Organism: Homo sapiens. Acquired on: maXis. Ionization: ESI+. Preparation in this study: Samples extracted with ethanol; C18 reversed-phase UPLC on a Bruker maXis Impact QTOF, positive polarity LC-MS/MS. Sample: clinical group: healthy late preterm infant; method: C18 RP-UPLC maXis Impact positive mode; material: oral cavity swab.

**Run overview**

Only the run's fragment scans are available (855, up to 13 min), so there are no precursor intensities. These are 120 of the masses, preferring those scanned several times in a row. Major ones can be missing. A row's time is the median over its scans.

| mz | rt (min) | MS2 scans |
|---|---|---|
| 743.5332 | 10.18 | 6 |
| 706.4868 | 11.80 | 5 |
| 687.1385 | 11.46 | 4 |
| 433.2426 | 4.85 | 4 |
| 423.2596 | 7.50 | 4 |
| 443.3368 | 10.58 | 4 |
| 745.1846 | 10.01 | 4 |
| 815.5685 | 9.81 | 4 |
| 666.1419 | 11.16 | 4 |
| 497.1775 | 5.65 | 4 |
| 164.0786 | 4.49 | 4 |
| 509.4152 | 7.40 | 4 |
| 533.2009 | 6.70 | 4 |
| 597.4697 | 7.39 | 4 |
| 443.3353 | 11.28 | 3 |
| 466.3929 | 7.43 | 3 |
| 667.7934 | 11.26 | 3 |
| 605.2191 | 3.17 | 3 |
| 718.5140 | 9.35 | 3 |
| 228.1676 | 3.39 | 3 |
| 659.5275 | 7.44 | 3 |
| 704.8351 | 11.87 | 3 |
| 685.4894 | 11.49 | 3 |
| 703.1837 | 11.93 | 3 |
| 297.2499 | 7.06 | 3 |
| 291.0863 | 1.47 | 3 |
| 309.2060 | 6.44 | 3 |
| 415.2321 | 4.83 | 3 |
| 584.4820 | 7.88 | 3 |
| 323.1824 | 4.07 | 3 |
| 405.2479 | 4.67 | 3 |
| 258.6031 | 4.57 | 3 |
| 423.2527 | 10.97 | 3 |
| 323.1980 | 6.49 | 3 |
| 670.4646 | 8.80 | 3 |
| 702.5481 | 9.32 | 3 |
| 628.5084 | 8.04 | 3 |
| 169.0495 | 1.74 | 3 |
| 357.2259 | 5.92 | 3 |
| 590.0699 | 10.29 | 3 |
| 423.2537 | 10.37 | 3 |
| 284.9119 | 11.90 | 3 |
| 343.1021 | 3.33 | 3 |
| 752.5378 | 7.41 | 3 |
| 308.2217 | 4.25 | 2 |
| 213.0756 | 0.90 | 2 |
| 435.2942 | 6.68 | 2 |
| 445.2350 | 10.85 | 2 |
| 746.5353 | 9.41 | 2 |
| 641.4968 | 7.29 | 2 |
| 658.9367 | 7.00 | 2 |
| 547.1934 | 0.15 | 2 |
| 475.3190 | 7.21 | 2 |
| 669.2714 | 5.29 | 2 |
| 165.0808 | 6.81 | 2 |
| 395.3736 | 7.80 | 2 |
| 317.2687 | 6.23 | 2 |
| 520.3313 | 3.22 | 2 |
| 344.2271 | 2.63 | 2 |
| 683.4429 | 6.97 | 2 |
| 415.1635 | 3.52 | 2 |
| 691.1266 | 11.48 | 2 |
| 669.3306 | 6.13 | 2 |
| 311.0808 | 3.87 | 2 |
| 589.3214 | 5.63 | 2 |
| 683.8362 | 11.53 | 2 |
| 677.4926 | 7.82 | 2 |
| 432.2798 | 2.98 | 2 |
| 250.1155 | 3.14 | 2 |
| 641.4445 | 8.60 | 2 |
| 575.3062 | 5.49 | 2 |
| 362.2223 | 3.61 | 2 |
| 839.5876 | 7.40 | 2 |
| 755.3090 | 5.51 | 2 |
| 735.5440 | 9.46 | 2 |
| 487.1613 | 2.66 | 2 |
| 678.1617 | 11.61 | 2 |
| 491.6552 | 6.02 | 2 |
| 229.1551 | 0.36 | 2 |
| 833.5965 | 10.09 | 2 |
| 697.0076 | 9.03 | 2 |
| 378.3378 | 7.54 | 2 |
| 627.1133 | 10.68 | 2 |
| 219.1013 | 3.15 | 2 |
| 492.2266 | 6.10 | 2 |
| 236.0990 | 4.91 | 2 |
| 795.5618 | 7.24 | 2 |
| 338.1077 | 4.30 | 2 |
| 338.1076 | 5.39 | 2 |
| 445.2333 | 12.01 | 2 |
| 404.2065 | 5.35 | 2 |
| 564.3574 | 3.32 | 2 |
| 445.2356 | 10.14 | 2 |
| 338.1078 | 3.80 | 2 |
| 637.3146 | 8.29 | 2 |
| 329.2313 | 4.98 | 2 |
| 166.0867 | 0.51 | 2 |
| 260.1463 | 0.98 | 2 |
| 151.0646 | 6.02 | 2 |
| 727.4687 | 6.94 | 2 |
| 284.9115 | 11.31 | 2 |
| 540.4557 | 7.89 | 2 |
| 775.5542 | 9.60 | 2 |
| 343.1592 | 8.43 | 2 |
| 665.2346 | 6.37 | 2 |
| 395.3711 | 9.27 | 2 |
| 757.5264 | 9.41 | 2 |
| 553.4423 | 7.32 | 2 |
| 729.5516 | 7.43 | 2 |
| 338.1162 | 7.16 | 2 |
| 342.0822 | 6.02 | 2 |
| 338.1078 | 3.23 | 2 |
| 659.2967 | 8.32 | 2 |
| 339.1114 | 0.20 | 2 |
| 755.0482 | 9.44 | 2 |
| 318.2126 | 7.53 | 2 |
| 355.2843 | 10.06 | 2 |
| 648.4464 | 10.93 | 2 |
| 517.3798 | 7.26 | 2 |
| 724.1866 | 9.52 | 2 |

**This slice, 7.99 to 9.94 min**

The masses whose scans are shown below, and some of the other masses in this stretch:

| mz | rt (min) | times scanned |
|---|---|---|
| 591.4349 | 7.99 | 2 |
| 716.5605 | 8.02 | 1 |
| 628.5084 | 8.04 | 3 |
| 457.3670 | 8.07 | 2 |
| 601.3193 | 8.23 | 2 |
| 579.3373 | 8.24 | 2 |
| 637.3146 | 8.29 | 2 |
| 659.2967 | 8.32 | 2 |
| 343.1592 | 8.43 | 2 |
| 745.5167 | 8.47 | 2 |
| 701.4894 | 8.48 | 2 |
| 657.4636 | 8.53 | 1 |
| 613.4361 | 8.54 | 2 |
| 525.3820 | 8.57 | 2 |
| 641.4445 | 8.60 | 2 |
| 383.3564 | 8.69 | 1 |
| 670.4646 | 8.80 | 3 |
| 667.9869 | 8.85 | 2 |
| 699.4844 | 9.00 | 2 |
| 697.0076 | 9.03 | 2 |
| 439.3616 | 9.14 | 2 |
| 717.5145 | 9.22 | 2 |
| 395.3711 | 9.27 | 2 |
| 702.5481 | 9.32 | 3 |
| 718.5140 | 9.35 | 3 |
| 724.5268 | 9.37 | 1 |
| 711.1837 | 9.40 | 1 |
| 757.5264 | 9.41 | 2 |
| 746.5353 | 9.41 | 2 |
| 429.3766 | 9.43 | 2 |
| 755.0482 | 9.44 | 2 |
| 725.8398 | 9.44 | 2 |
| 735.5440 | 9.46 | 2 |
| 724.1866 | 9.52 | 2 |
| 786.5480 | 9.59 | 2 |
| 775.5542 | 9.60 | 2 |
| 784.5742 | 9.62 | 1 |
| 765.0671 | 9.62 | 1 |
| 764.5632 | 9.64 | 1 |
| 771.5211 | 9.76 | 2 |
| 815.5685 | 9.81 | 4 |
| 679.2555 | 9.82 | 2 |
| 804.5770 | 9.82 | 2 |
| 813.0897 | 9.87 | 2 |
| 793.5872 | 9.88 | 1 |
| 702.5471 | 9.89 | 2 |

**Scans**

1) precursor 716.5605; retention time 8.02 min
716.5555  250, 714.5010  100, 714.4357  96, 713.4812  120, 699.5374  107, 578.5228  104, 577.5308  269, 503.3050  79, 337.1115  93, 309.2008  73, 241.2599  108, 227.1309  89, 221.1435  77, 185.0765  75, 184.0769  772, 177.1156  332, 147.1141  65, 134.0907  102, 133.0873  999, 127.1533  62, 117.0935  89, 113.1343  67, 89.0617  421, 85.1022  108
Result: Neutral losses: NH3 to 699.5374. Small ions: 113.1343 C8H17+, 85.1022 C6H13+. No formula scored well. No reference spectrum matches.

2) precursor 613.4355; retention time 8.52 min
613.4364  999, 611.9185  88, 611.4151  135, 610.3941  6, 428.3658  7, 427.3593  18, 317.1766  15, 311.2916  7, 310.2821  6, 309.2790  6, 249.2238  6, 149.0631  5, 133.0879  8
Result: Best ion formula, uncertain: C32H62NaO9+. This ion alone may not settle the call.

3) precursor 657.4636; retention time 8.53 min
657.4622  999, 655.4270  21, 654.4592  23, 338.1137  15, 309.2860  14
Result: Best ion formula, uncertain: C34H66NaO10+. This scan alone may not settle the call.

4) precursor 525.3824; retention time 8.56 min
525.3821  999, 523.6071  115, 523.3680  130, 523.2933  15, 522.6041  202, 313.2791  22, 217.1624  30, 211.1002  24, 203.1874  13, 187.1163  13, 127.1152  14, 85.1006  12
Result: Best ion formula, uncertain: C28H54NaO7+. This scan alone may not settle the call.

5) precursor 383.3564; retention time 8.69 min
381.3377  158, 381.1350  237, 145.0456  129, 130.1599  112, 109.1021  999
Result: Ion C24H47O3+, likely [M+H]+ of C24H46O3; structure open. This scan alone may not settle the call. (p = 0.90).
Peaks:
  109.1021: C8H13+

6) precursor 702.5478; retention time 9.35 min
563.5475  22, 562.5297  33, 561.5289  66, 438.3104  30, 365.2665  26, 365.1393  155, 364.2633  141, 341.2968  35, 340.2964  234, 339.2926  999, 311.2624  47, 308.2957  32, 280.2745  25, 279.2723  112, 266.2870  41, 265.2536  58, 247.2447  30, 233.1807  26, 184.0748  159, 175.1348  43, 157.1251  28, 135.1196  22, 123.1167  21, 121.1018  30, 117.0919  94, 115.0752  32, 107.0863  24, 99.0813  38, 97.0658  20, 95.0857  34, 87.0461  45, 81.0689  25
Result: Ion formula C39H77NO7P+; adduct and structure open. (p = 1.00). Likely class: Glycerophospholipids.
Peaks:
  561.5289: C37H69O3+ loss of C2H8NO4P
  266.2870: C18H36N+
  265.2536: C18H33O+
  117.0919: C6H13O2+

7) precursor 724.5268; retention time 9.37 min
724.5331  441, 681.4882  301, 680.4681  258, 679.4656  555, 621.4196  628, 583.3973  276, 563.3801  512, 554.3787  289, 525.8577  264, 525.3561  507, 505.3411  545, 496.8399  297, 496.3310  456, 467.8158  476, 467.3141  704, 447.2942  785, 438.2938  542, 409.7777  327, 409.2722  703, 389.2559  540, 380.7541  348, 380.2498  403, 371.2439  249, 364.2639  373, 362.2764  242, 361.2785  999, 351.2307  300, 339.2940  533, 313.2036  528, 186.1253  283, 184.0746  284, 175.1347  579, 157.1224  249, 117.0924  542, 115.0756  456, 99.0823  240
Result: Probably PE O-34:2, C39H76NO7P, as [M+Na]+. This ion alone may not settle the call. (p = 0.86).
Peaks:
  724.5331: C39H76NNaO7P+ precursor
  681.4882: C37H71NaO7P+ loss of C2H5N
  679.4656: C37H69NaO7P+ loss of C2H7N
  621.4196: C34H63NaO6P+ loss of C5H13NO
  563.3801: C31H57NaO5P+ loss of C8H19NO2
  505.3411: C28H51NaO4P+
  467.3141: C23H48O7P+
  409.2722: C20H42O6P+
  186.1253: C11H17NNa+
  157.1224: C9H17O2+
  117.0924: C6H13O2+
  115.0756: C6H11O2+
  99.0823: C6H11O+

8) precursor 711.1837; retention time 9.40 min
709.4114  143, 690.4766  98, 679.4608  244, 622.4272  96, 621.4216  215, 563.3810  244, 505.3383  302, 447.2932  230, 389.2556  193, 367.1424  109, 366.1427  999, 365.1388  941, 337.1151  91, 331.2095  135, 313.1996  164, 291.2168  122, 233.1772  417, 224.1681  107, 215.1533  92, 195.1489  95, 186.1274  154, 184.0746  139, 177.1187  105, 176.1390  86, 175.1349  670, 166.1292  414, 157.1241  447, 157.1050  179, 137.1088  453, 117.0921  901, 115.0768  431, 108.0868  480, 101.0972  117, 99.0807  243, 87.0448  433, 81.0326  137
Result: Small ions: 157.1241 C9H17O2+, 137.1088 C8H13N2+, 87.0448 C4H7O2+. No formula scored well. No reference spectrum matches.

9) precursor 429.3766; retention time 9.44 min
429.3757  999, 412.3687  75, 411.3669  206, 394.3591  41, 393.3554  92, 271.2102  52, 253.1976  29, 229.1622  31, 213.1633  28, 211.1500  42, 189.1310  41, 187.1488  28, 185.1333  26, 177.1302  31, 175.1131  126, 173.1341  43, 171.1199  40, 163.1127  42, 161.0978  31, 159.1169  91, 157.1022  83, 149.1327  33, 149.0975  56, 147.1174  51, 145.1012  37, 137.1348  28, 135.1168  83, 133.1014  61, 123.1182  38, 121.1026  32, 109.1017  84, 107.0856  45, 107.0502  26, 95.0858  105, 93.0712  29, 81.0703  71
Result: [M+H]+ of C29H48O2; a weak lead is CCC(CCC(C)C1CCC2C3C(=O)C=C4CC(O)CCC4(C)C3CCC12C)C(C)C or something close to it. (p = 0.51). Likely class: Steroids and steroid derivatives.
Peaks:
  429.3757: C29H49O2+ precursor
  411.3669: C29H47O+ loss of H2O
  393.3554: C29H45+ loss of 2 H2O
  213.1633: C16H21+
  211.1500: C16H19+
  187.1488: C14H19+
  185.1333: C14H17+
  175.1131: C12H15O+
  173.1341: C13H17+
  163.1127: C11H15O+
  161.0978: C11H13O+
  159.1169: C12H15+
  157.1022: C12H13+
  149.1327: C11H17+
  149.0975: C10H13O+
  147.1174: C11H15+
  145.1012: C11H13+
  135.1168: C10H15+
  133.1014: C10H13+
  123.1182: C9H15+
  121.1026: C9H13+
  109.1017: C8H13+
  107.0856: C8H11+
  107.0502: C7H7O+
  95.0858: C7H11+
  93.0712: C7H9+
  81.0703: C6H9+
Ranked candidates for C29H48O2 [M+H]+:
  24% CCC(CCC(C)C1CCC2C3C(=O)C=C4CC(O)CCC4(C)C3CCC12C)C(C)C
  10% 6alpha-hydroxystigmast-4-en-3-one, CCC(CCC(C)C1CCC2C3CC(O)C4=CC(=O)CCC4(C)C3CCC12C)C(C)C
  5% CCC(CCC(C)C1CCC2C3C(C=O)=C4CC(O)CCC4(C)C3CCC12C)C(C)C
  61% other

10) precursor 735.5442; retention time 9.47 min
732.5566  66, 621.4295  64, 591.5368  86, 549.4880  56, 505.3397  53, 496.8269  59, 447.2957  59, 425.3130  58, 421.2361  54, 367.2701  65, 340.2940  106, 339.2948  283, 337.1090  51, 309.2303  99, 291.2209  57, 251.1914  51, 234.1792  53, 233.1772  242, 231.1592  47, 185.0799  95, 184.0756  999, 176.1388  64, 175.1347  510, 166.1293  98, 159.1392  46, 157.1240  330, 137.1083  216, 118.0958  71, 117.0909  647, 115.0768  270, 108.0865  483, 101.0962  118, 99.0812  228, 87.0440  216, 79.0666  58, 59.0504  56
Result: Best ion formula, uncertain: C42H76N2O6P+. This scan alone may not settle the call. (p = 0.88).
Peaks:
  621.4295: C36H62O6P+ loss of C6H14N2
  447.2957: C22H44N2O5P+
  184.0756: C12H10NO+
  159.1392: C9H19O2+
  157.1240: C9H17O2+
  117.0909: C6H13O2+
  115.0768: C6H11O2+
  101.0962: C6H13O+
  99.0812: C6H11O+
  87.0440: C4H7O2+
  59.0504: C3H7O+

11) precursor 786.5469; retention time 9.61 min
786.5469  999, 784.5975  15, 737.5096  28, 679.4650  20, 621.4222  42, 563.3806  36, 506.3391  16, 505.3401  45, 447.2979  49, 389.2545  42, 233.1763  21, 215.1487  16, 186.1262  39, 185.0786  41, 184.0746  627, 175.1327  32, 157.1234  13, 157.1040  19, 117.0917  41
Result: Best ion formula, uncertain: C44H78NNaO7P+. This ion alone may not settle the call. (p = 0.74).
Peaks:
  786.5469: C44H78NNaO7P+ precursor
  175.1327: C9H19O3+
  117.0917: C6H13O2+

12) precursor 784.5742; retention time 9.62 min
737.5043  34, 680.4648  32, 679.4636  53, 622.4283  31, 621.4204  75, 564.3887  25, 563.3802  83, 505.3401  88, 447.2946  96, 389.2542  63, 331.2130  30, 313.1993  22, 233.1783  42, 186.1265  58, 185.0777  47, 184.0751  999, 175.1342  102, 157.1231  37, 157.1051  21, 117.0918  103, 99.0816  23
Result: No formula scored well. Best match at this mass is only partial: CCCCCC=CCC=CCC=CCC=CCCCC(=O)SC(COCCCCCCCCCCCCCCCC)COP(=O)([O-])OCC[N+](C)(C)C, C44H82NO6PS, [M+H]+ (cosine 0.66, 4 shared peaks).

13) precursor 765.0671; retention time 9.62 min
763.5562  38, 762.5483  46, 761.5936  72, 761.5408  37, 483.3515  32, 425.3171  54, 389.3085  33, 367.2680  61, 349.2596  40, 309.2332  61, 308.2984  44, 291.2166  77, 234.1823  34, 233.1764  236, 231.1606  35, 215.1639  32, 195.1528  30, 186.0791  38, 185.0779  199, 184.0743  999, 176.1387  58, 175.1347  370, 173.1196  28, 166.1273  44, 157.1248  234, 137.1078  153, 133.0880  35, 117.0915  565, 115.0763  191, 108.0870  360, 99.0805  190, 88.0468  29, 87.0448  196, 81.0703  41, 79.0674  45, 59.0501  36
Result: Small ions: 137.1078 C8H13N2+, 87.0448 C4H7O2+. No formula scored well. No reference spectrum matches.

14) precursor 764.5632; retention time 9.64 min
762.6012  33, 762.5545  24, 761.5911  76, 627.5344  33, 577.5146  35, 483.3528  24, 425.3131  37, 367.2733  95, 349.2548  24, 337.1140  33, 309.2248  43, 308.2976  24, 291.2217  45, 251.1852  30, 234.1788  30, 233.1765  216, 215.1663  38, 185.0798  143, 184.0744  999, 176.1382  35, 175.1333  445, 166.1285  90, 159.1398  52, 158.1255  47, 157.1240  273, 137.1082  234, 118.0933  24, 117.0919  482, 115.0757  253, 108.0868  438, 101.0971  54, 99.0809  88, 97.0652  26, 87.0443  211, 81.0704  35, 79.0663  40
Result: ether phosphatidylcholine; PC O-36:6; C44H78NO7P; [M+H]+.
Peaks:
  233.1765: C12H25O4+
  175.1333: C9H19O3+
  159.1398: C9H19O2+
  157.1240: C9H17O2+
  117.0919: C6H13O2+
  115.0757: C6H11O2+
  101.0971: C6H13O+
  99.0809: C6H11O+
  87.0443: C4H7O2+

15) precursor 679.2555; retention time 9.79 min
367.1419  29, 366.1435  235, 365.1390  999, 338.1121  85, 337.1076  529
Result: Candidate ion formulas, none certain: C33H43O15+ 0.17; C40H39O10+ 0.09. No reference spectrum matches.

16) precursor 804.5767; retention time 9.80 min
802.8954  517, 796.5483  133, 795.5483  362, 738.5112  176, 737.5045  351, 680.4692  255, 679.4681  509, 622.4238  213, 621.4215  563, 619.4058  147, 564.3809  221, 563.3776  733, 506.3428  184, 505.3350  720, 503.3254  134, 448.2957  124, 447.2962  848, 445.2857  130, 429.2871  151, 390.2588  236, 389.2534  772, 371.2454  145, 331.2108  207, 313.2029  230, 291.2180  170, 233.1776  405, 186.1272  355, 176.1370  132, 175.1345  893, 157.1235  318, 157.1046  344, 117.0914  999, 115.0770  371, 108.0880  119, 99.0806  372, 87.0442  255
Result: Small ions: 115.0770 C6H11O2+, 87.0442 C4H7O2+. No formula scored well. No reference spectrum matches.

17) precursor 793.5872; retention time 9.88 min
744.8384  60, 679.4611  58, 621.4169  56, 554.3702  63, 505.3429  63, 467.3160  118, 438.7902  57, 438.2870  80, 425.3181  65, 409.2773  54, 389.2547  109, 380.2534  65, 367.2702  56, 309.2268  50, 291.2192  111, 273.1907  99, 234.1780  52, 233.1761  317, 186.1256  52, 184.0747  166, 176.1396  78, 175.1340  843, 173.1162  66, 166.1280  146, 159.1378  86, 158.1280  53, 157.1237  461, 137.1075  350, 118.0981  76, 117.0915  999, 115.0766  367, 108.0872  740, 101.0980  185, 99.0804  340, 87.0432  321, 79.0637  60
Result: Small ions: 118.0981 C4H12N3O+, 101.0980 C6H13O+, 87.0432 C4H7O2+. No formula scored well. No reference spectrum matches.

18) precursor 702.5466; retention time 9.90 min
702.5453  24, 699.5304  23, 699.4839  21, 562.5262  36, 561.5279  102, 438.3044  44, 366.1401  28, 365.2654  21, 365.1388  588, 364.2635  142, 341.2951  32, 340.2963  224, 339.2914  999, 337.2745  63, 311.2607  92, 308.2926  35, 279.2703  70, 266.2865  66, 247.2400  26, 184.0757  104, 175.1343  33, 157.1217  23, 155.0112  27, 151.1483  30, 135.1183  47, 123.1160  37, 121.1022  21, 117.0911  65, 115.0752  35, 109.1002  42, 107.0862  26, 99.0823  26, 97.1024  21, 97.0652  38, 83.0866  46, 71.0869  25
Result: Best ion formula, uncertain: C39H77NO7P+. (p = 0.88). Likely class: Glycerophospholipids. This scan alone may not settle the call.
Peaks:
  702.5453: C39H77NO7P+ precursor
  561.5279: C37H69O3+ loss of C2H8NO4P
  339.2914: C21H39O3+
  337.2745: C21H37O3+
  279.2703: C19H35O+
  266.2865: C18H36N+
  184.0757: C12H10NO+
  135.1183: C10H15+
  117.0911: C6H13O2+
  109.1002: C8H13+
  83.0866: C6H11+

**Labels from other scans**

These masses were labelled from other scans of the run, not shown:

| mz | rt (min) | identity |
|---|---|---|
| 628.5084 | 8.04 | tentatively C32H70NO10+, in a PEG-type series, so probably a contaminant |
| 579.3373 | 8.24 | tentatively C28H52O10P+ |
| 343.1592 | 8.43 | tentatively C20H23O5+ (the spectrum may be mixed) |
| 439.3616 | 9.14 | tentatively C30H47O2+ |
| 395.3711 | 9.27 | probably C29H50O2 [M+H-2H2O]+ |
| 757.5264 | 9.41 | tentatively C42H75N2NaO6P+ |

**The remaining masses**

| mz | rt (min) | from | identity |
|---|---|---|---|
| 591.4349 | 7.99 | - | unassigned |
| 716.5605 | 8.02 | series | likely a PEG-type polymer or detergent, in a series 44.026 Da apart in neutral mass |
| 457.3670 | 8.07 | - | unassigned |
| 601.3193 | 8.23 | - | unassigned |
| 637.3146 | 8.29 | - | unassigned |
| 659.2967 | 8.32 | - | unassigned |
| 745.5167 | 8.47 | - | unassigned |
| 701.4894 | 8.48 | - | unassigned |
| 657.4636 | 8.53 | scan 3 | tentatively C34H66NaO10+ |
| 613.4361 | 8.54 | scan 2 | tentatively C32H62NaO9+ |
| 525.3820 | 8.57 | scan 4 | tentatively C28H54NaO7+ |
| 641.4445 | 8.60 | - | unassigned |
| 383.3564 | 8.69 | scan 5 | probably C24H46O3 [M+H]+ |
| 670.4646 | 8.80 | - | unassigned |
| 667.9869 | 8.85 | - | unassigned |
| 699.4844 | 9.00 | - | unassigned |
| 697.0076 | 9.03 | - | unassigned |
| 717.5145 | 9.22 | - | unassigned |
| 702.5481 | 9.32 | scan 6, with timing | probably [M+H]+ of the molecule that gives 724.5268 (likely PE O-34:2) |
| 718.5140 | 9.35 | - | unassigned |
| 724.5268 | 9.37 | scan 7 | likely PE O-34:2, C39H76NO7P [M+Na]+ |
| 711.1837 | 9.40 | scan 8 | unassigned |
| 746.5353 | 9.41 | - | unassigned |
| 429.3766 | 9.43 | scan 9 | tentatively CCC(CCC(C)C1CCC2C3C(=O)C=C4CC(O)CCC4(C)C3CCC12C)C(C)C or an isomer, C29H48O2 [M+H]+ |
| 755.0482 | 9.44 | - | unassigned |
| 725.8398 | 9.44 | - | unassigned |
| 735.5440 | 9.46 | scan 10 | tentatively C42H76N2O6P+ |
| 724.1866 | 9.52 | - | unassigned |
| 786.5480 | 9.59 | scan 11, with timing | probably [M+Na]+ of the molecule that gives 764.5632 (PC O-36:6) |
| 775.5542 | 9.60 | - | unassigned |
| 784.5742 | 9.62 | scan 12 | unassigned |
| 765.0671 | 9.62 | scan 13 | unassigned |
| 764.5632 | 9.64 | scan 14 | PC O-36:6, C44H78NO7P [M+H]+ |
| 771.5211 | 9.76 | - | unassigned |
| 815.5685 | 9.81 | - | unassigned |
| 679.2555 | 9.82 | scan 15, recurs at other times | unassigned (perhaps background, or a peak's tail) |
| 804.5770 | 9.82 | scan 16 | unassigned |
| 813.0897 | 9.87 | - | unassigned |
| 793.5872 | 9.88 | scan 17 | unassigned |
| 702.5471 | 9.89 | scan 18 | tentatively C39H77NO7P+ |

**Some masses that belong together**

- At 9.37 min, 2 masses probably come from one molecule, likely PE O-34:2 (C39H76NO7P): 724.5268 [M+Na]+ and 702.5481 [M+H]+.
- At 9.64 min, 2 masses probably come from one molecule, PC O-36:6 (C44H78NO7P): 764.5632 [M+H]+ and 786.5480 [M+Na]+.